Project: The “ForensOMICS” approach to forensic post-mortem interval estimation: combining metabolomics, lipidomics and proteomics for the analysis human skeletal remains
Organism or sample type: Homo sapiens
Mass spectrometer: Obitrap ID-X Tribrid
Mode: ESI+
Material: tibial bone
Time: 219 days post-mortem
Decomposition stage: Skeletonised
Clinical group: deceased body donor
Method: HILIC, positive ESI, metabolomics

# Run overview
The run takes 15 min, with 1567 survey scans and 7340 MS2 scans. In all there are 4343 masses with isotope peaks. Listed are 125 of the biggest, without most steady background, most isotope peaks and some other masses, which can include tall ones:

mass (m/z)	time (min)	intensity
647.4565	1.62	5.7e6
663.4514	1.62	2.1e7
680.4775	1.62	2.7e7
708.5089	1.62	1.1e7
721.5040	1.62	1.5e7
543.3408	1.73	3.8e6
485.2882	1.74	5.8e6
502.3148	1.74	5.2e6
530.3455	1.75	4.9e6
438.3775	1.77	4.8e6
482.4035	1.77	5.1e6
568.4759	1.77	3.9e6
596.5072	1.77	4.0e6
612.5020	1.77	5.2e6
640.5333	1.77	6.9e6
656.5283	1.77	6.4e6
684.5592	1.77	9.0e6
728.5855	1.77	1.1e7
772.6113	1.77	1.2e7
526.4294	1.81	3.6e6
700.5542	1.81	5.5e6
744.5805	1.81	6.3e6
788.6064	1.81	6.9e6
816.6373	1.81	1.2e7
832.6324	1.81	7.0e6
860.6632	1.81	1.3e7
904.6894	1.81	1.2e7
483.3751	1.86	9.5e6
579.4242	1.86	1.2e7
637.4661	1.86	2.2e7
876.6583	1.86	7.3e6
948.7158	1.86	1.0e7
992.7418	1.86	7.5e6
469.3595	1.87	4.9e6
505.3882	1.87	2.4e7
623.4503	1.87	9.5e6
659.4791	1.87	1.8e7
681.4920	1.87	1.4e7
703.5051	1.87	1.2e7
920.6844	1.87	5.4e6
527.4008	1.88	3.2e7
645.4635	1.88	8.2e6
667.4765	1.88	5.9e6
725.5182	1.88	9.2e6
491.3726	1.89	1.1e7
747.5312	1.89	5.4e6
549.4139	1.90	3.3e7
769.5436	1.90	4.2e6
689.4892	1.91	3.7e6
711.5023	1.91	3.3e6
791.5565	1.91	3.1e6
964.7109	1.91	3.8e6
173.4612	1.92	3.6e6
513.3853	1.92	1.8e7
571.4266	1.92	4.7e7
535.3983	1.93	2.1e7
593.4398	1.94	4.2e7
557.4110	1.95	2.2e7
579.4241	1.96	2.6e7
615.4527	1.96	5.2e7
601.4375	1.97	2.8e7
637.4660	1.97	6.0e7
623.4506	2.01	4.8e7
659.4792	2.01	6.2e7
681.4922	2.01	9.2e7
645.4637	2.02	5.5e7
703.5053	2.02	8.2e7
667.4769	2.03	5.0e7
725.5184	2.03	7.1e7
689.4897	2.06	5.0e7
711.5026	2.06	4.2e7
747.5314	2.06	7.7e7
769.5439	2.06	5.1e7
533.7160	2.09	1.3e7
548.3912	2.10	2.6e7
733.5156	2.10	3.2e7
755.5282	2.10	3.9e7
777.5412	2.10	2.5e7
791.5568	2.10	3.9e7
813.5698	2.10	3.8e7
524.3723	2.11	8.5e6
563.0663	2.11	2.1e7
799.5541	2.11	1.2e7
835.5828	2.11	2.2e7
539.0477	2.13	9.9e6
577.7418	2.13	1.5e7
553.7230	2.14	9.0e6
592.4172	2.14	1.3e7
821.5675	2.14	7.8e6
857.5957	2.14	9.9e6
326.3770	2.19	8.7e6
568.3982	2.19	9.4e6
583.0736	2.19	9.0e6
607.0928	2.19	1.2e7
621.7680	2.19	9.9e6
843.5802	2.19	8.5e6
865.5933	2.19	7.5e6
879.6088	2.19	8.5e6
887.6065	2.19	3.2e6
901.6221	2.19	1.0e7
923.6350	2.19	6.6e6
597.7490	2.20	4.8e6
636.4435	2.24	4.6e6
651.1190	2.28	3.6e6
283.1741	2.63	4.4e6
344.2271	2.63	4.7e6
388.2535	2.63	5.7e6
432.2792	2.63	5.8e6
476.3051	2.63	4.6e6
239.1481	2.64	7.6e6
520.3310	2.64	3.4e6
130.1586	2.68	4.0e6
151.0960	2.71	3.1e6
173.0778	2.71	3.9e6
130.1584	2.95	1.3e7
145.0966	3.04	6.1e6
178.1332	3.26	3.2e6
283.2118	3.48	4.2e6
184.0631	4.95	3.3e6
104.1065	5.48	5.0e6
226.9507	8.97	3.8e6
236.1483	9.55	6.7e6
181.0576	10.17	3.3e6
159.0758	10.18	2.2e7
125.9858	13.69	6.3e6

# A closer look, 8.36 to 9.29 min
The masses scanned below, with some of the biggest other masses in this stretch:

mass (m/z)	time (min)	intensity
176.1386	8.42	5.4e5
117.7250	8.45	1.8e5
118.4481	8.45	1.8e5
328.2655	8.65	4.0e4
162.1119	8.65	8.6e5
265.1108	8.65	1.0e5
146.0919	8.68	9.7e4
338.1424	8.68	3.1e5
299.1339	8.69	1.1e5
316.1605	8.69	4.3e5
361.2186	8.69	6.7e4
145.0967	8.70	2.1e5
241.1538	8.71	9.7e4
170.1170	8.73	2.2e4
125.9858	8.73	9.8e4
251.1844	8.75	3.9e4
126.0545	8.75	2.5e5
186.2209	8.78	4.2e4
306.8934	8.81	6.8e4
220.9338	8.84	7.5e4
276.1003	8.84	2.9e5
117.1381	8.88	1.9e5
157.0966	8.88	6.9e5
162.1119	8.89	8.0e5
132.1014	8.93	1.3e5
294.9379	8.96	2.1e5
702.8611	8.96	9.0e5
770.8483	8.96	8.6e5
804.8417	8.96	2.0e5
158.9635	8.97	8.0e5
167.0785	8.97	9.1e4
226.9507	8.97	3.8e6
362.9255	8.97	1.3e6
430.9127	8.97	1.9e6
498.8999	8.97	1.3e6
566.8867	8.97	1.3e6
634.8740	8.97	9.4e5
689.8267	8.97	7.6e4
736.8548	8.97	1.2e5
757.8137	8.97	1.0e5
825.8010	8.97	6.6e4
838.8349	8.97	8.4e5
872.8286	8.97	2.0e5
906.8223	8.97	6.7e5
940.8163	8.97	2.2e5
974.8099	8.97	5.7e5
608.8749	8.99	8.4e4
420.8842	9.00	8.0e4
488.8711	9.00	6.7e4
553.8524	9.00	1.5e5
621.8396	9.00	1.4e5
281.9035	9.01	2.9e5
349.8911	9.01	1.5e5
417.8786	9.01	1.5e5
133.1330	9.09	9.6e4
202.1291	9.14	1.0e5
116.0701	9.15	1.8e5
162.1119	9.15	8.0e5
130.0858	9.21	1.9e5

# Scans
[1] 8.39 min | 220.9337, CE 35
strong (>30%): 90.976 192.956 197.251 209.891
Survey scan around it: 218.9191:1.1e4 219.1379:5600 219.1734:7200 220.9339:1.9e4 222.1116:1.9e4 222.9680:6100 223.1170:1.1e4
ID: Likely inorganic or metal-containing ion. (p = 0.65)

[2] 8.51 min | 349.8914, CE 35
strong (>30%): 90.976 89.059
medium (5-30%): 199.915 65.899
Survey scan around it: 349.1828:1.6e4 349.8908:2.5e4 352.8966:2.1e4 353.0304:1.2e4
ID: Likely inorganic or metal-containing ion. (p = 0.65)

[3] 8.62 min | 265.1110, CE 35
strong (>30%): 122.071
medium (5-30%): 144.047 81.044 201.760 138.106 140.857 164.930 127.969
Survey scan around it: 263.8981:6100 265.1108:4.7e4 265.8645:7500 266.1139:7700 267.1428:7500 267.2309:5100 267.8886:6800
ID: Ion formula C12H17N4OS+; adduct and structure open. (p = 1.00). Class: Diazines.
Peak formulas, by exact mass: 144.047 C6H10NOS+ | 122.071 C6H8N3+ | 81.044 C4H5N2+

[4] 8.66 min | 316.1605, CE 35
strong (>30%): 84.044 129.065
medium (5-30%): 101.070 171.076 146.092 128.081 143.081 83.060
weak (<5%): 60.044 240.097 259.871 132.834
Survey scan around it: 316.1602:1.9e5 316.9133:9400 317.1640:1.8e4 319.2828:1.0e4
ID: Likely N2-Acetyl-glutaminyl-glutamamide, CC(=O)NC(CCC(N)=O)C(=O)NC(CCC(N)=O)C(N)=O or a close isomer (C12H21N5O5, [M+H]+). (p = 0.78). Class: Carboxylic acids and derivatives.
Peak formulas, by exact mass: 171.076 C7H11N2O3+ | 146.092 C5H12N3O2+ | 143.081 C6H11N2O2+ | 129.065 C5H9N2O2+ | 128.081 C5H10N3O+ | 101.070 C4H9N2O+ | 84.044 C4H6NO+ | 83.060 C4H7N2+

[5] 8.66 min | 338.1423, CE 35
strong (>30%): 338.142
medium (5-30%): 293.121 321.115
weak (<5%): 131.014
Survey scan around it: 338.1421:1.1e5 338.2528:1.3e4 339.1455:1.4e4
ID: Elutes with scan 4, and the two masses fit one molecule, C12H21N5O5, as [M+H]+ there and [M+Na]+ here. That would make the ion C12H21N5NaO5+.
Peak formulas, by exact mass: 338.142 C12H21N5NaO5+ (precursor) | 321.115 C12H18N4NaO5+ | 293.121 C11H18N4NaO4+
Ranked candidates for C12H21N5O5 [M+Na]+: CC(NC(=O)C(CC(N)=O)NC(=O)C1CC(O)CN1)C(N)=O (in silico) (0.07) | NC(=O)CCC(NC(=O)C1CC(O)CN1)C(=O)NCC(N)=O (in silico) (0.03) | something else (0.90)

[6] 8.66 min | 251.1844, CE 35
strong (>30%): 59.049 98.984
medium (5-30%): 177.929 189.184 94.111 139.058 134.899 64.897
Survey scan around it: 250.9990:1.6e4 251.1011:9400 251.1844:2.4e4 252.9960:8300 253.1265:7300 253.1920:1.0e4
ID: Ion formula C12H27O5+; adduct and structure open. This scan alone may not settle the call. Much of the strong signal is not assigned to this ion. The spectrum may be mixed.

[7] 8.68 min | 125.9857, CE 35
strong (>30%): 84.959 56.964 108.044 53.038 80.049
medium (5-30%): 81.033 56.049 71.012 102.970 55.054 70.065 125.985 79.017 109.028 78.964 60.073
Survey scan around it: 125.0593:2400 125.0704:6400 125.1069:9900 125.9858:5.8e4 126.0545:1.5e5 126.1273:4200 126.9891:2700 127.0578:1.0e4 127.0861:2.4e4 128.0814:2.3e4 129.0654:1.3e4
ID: No annotation. The spectrum may be mixed.

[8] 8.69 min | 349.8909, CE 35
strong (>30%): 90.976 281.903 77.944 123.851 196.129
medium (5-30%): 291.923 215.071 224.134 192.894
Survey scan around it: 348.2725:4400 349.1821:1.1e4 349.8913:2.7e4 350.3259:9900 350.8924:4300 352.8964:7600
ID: Likely inorganic or metal-containing ion. (p = 0.65)

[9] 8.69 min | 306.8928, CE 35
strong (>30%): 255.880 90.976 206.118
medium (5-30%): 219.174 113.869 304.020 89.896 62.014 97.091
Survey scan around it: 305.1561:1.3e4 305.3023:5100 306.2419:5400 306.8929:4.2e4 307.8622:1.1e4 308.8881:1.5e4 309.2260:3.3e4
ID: Likely inorganic or metal-containing ion. (p = 0.80)

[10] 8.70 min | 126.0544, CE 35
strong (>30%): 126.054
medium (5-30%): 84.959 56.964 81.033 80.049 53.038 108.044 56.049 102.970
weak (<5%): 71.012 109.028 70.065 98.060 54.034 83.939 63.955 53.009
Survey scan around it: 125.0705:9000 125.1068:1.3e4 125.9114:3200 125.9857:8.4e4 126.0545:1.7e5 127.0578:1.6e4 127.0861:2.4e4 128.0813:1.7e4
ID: C6H8NO2+; most likely C6H7NO2 as [M+H]+. No structure assigned. (p = 0.79).
Peak formulas, by exact mass: 126.054 C6H8NO2+ (precursor) | 109.028 C6H5O2+ | 108.044 C6H6NO+ | 98.060 C5H8NO+ | 81.033 C5H5O+ | 80.049 C5H6N+ | 71.012 C3H3O2+ | 70.065 C4H8N+ | 56.049 C3H6N+ | 54.034 C3H4N+ | 53.038 C4H5+
Ranked candidates for C6H7NO2 [M+H]+: 7-methyl-4H-1,4-oxazepin-5-one, CC1=CC(=O)NC=CO1 (0.09) | 2-methyl-4H-1,4-oxazepin-5-one, CC1=CNC(=O)C=CO1 (0.06) | Cc1occc(=O)c1N (in silico) (0.04) | 2-methyl-1,4-oxazepin-6-ol, CC1=CN=CC(O)=CO1 (0.03) | Cc1c(N)occc1=O (in silico) (0.03) | something else (0.75)

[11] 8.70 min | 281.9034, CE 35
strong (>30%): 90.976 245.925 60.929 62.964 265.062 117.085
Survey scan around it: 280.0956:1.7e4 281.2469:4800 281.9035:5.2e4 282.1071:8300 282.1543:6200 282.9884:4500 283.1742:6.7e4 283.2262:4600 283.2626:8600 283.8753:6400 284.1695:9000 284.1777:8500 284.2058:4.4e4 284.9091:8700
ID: Likely inorganic or metal-containing ion. (p = 0.65)

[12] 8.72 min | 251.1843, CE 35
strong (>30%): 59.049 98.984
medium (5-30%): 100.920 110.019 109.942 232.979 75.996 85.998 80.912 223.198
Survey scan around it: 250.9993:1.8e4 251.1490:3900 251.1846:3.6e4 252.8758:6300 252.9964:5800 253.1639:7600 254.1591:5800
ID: Ion formula C12H27O5+; adduct and structure open. This scan alone may not settle the call. Much of the strong signal is not assigned to this ion.

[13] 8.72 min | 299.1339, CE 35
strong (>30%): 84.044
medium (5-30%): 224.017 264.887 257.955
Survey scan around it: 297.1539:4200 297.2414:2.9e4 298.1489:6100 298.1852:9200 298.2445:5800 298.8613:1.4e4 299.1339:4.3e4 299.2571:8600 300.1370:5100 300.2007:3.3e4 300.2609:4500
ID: Tentative composition C12H19N4O5+. (p = 0.71).
Peak formulas, by exact mass: 84.044 C4H6NO+

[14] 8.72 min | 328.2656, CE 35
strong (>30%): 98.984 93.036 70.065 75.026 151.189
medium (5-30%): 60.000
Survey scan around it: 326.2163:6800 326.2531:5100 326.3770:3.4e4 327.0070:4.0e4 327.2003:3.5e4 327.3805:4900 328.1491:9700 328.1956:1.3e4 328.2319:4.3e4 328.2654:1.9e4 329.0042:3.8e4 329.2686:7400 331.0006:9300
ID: Tentative composition C19H38NOS+. This ion alone may not settle the call. (p = 0.60) The spectrum may be mixed.
Peak formulas, by exact mass: 93.036 C3H9OS+ | 75.026 C3H7S+ | 70.065 C4H8N+

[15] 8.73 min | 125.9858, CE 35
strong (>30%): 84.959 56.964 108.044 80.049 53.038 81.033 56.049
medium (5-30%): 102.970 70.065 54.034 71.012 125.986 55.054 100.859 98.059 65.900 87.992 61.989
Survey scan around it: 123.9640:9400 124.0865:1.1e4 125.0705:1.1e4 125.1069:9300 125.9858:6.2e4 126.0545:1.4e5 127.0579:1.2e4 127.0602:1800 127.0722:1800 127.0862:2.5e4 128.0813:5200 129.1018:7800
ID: Not annotated. The spectrum may be mixed.

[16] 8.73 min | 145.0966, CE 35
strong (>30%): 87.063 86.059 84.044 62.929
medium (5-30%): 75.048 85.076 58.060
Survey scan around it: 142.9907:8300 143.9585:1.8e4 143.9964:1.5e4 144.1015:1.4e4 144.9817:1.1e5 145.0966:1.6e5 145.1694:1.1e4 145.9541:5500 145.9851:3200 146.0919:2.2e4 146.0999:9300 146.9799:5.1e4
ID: Ion formula C6H13N2O2+; adduct and structure open. (p = 1.00).
Peak formulas, by exact mass: 86.059 C4H8NO+ | 85.076 C4H9N2+ | 84.044 C4H6NO+

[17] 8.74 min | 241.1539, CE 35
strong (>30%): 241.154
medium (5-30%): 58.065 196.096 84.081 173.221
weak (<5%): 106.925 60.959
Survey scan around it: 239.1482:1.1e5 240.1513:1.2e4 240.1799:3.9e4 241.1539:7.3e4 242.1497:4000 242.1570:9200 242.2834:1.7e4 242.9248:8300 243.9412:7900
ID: Tentative composition C12H21N2O3+. (p = 0.87).
Peak formulas, by exact mass: 241.154 C12H21N2O3+ (precursor) | 196.096 C10H14NO3+ | 84.081 C5H10N+ | 58.065 C3H8N+

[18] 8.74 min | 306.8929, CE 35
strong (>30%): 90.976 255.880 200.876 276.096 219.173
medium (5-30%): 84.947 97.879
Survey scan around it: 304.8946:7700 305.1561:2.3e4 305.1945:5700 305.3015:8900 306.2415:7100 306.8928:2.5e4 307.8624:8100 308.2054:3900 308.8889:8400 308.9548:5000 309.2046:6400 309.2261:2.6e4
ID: Likely inorganic or metal-containing ion. This scan alone may not settle the call. (p = 0.78)

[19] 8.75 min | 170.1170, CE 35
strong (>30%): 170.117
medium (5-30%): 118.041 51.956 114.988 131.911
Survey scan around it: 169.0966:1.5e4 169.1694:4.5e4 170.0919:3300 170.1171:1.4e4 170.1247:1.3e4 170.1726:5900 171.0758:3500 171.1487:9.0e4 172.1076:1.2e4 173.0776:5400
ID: Tentative composition C9H16NO2+. The spectrum may be mixed.

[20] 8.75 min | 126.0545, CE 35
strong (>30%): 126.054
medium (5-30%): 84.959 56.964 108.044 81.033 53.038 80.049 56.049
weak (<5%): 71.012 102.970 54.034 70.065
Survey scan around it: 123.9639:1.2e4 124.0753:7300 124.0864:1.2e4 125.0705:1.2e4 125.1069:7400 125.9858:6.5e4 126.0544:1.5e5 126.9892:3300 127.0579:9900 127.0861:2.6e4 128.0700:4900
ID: C6H8NO2+; most likely C6H7NO2 as [M+H]+. No structure assigned. (p = 0.79).
Peak formulas, by exact mass: 126.054 C6H8NO2+ (precursor) | 108.044 C6H6NO+ | 81.033 C5H5O+ | 80.049 C5H6N+ | 71.012 C3H3O2+ | 70.065 C4H8N+ | 56.049 C3H6N+ | 54.034 C3H4N+ | 53.038 C4H5+
Ranked candidates for C6H7NO2 [M+H]+: 7-methyl-4H-1,4-oxazepin-5-one, CC1=CC(=O)NC=CO1 (0.09) | 2-methyl-4H-1,4-oxazepin-5-one, CC1=CNC(=O)C=CO1 (0.06) | Cc1occc(=O)c1N (in silico) (0.04) | 2-methyl-1,4-oxazepin-6-ol, CC1=CN=CC(O)=CO1 (0.03) | Cc1c(N)occc1=O (in silico) (0.03) | something else (0.75)

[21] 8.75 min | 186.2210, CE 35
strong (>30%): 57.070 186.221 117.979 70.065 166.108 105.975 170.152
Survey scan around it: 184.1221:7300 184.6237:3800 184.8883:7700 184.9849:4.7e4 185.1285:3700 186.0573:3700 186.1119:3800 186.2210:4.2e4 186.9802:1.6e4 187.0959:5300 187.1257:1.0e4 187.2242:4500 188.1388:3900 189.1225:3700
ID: Ion formula C12H28N+; adduct and structure open.

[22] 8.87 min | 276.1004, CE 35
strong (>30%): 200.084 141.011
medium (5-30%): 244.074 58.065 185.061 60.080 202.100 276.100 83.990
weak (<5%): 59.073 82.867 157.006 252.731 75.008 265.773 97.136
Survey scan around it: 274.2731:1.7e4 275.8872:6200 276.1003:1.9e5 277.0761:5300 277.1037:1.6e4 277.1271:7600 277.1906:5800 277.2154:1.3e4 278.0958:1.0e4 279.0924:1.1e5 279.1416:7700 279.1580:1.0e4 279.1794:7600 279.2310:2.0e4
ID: Formula C10H17N3O4S ([M+H]+), rings plus double bonds: 4. No structure assigned.
Peak formulas, by exact mass: 276.100 C10H18N3O4S+ (precursor) | 244.074 C9H14N3O3S+ | 202.100 C8H16N3OS+ | 200.084 C8H14N3OS+ | 141.011 C5H5N2OS+ | 83.990 C3H2NS+ | 60.080 C3H10N+ | 58.065 C3H8N+

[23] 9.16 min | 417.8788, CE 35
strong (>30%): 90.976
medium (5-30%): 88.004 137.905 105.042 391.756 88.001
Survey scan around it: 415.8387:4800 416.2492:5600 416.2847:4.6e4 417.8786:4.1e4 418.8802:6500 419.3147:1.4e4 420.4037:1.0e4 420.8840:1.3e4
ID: Likely inorganic or metal-containing ion. This scan alone may not settle the call. (p = 0.78)

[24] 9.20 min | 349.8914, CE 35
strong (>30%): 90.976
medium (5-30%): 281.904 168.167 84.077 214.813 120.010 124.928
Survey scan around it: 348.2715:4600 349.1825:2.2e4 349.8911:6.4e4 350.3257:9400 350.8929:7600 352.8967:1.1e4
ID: Likely inorganic or metal-containing ion. (p = 0.65)

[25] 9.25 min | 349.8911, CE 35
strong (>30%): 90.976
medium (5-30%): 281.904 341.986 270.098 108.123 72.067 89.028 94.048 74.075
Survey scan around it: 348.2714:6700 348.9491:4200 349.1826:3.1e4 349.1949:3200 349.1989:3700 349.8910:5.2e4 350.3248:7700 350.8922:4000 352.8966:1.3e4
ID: Likely inorganic or metal-containing ion. This scan alone may not settle the call. (p = 0.78)

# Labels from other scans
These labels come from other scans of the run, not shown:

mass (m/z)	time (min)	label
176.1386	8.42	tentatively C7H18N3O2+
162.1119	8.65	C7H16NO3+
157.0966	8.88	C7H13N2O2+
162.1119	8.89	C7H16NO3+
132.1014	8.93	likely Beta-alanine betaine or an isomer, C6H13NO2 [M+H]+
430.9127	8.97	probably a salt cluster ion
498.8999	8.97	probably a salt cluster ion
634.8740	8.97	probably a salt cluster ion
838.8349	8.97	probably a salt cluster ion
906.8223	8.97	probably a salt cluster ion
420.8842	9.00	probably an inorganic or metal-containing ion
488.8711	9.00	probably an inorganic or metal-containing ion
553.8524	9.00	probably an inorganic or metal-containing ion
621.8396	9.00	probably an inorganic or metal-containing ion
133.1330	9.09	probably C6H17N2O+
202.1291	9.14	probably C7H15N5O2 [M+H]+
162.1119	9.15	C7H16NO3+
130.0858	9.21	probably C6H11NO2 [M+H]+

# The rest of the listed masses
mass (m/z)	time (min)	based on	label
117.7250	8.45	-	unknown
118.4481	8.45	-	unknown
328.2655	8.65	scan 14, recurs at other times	tentatively C19H38NOS+ (the spectrum may be mixed) (perhaps background, or a peak's tail)
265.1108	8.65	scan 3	C12H17N4OS+
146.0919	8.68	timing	probably an in-source fragment of the molecule that gives 316.1605 (likely N2-Acetyl-glutaminyl-glutamamide or an isomer)
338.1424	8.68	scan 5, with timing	probably [M+Na]+ of the molecule that gives 316.1605 (likely N2-Acetyl-glutaminyl-glutamamide or an isomer)
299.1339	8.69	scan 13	tentatively C12H19N4O5+
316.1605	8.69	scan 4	likely N2-Acetyl-glutaminyl-glutamamide or an isomer, C12H21N5O5 [M+H]+
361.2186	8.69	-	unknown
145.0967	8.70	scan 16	C6H13N2O2+
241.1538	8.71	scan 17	tentatively C12H21N2O3+
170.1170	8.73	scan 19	tentatively C9H16NO2+ (the spectrum may be mixed)
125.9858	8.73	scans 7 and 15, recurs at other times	unknown (perhaps background, or a peak's tail)
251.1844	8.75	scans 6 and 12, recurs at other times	probably C12H27O5+ (the spectrum may be mixed) (perhaps background, or a peak's tail)
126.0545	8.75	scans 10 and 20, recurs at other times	probably C6H7NO2 [M+H]+ (perhaps background, or a peak's tail)
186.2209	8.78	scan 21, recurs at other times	probably C12H28N+ (perhaps background, or a peak's tail)
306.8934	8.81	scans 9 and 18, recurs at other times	probably an inorganic or metal-containing ion (perhaps background, or a peak's tail)
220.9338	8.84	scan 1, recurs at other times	probably an inorganic or metal-containing ion (perhaps background, or a peak's tail)
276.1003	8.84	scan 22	probably C10H17N3O4S [M+H]+
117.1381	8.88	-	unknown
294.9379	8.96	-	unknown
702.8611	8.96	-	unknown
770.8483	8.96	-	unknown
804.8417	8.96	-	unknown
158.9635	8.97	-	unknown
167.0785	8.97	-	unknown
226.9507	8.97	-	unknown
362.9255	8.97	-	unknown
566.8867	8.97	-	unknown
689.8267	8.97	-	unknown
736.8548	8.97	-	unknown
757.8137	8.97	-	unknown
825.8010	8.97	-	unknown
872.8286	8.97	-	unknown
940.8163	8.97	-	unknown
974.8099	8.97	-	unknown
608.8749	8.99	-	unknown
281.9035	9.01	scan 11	probably an inorganic or metal-containing ion
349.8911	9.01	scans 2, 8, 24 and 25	probably an inorganic or metal-containing ion
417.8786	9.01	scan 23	probably an inorganic or metal-containing ion
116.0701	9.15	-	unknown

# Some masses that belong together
- At 8.69 min, 3 masses probably come from one molecule, likely N2-Acetyl-glutaminyl-glutamamide or an isomer (C12H21N5O5): 316.1605 [M+H]+, 338.1424 [M+Na]+ and 146.0919 fragment.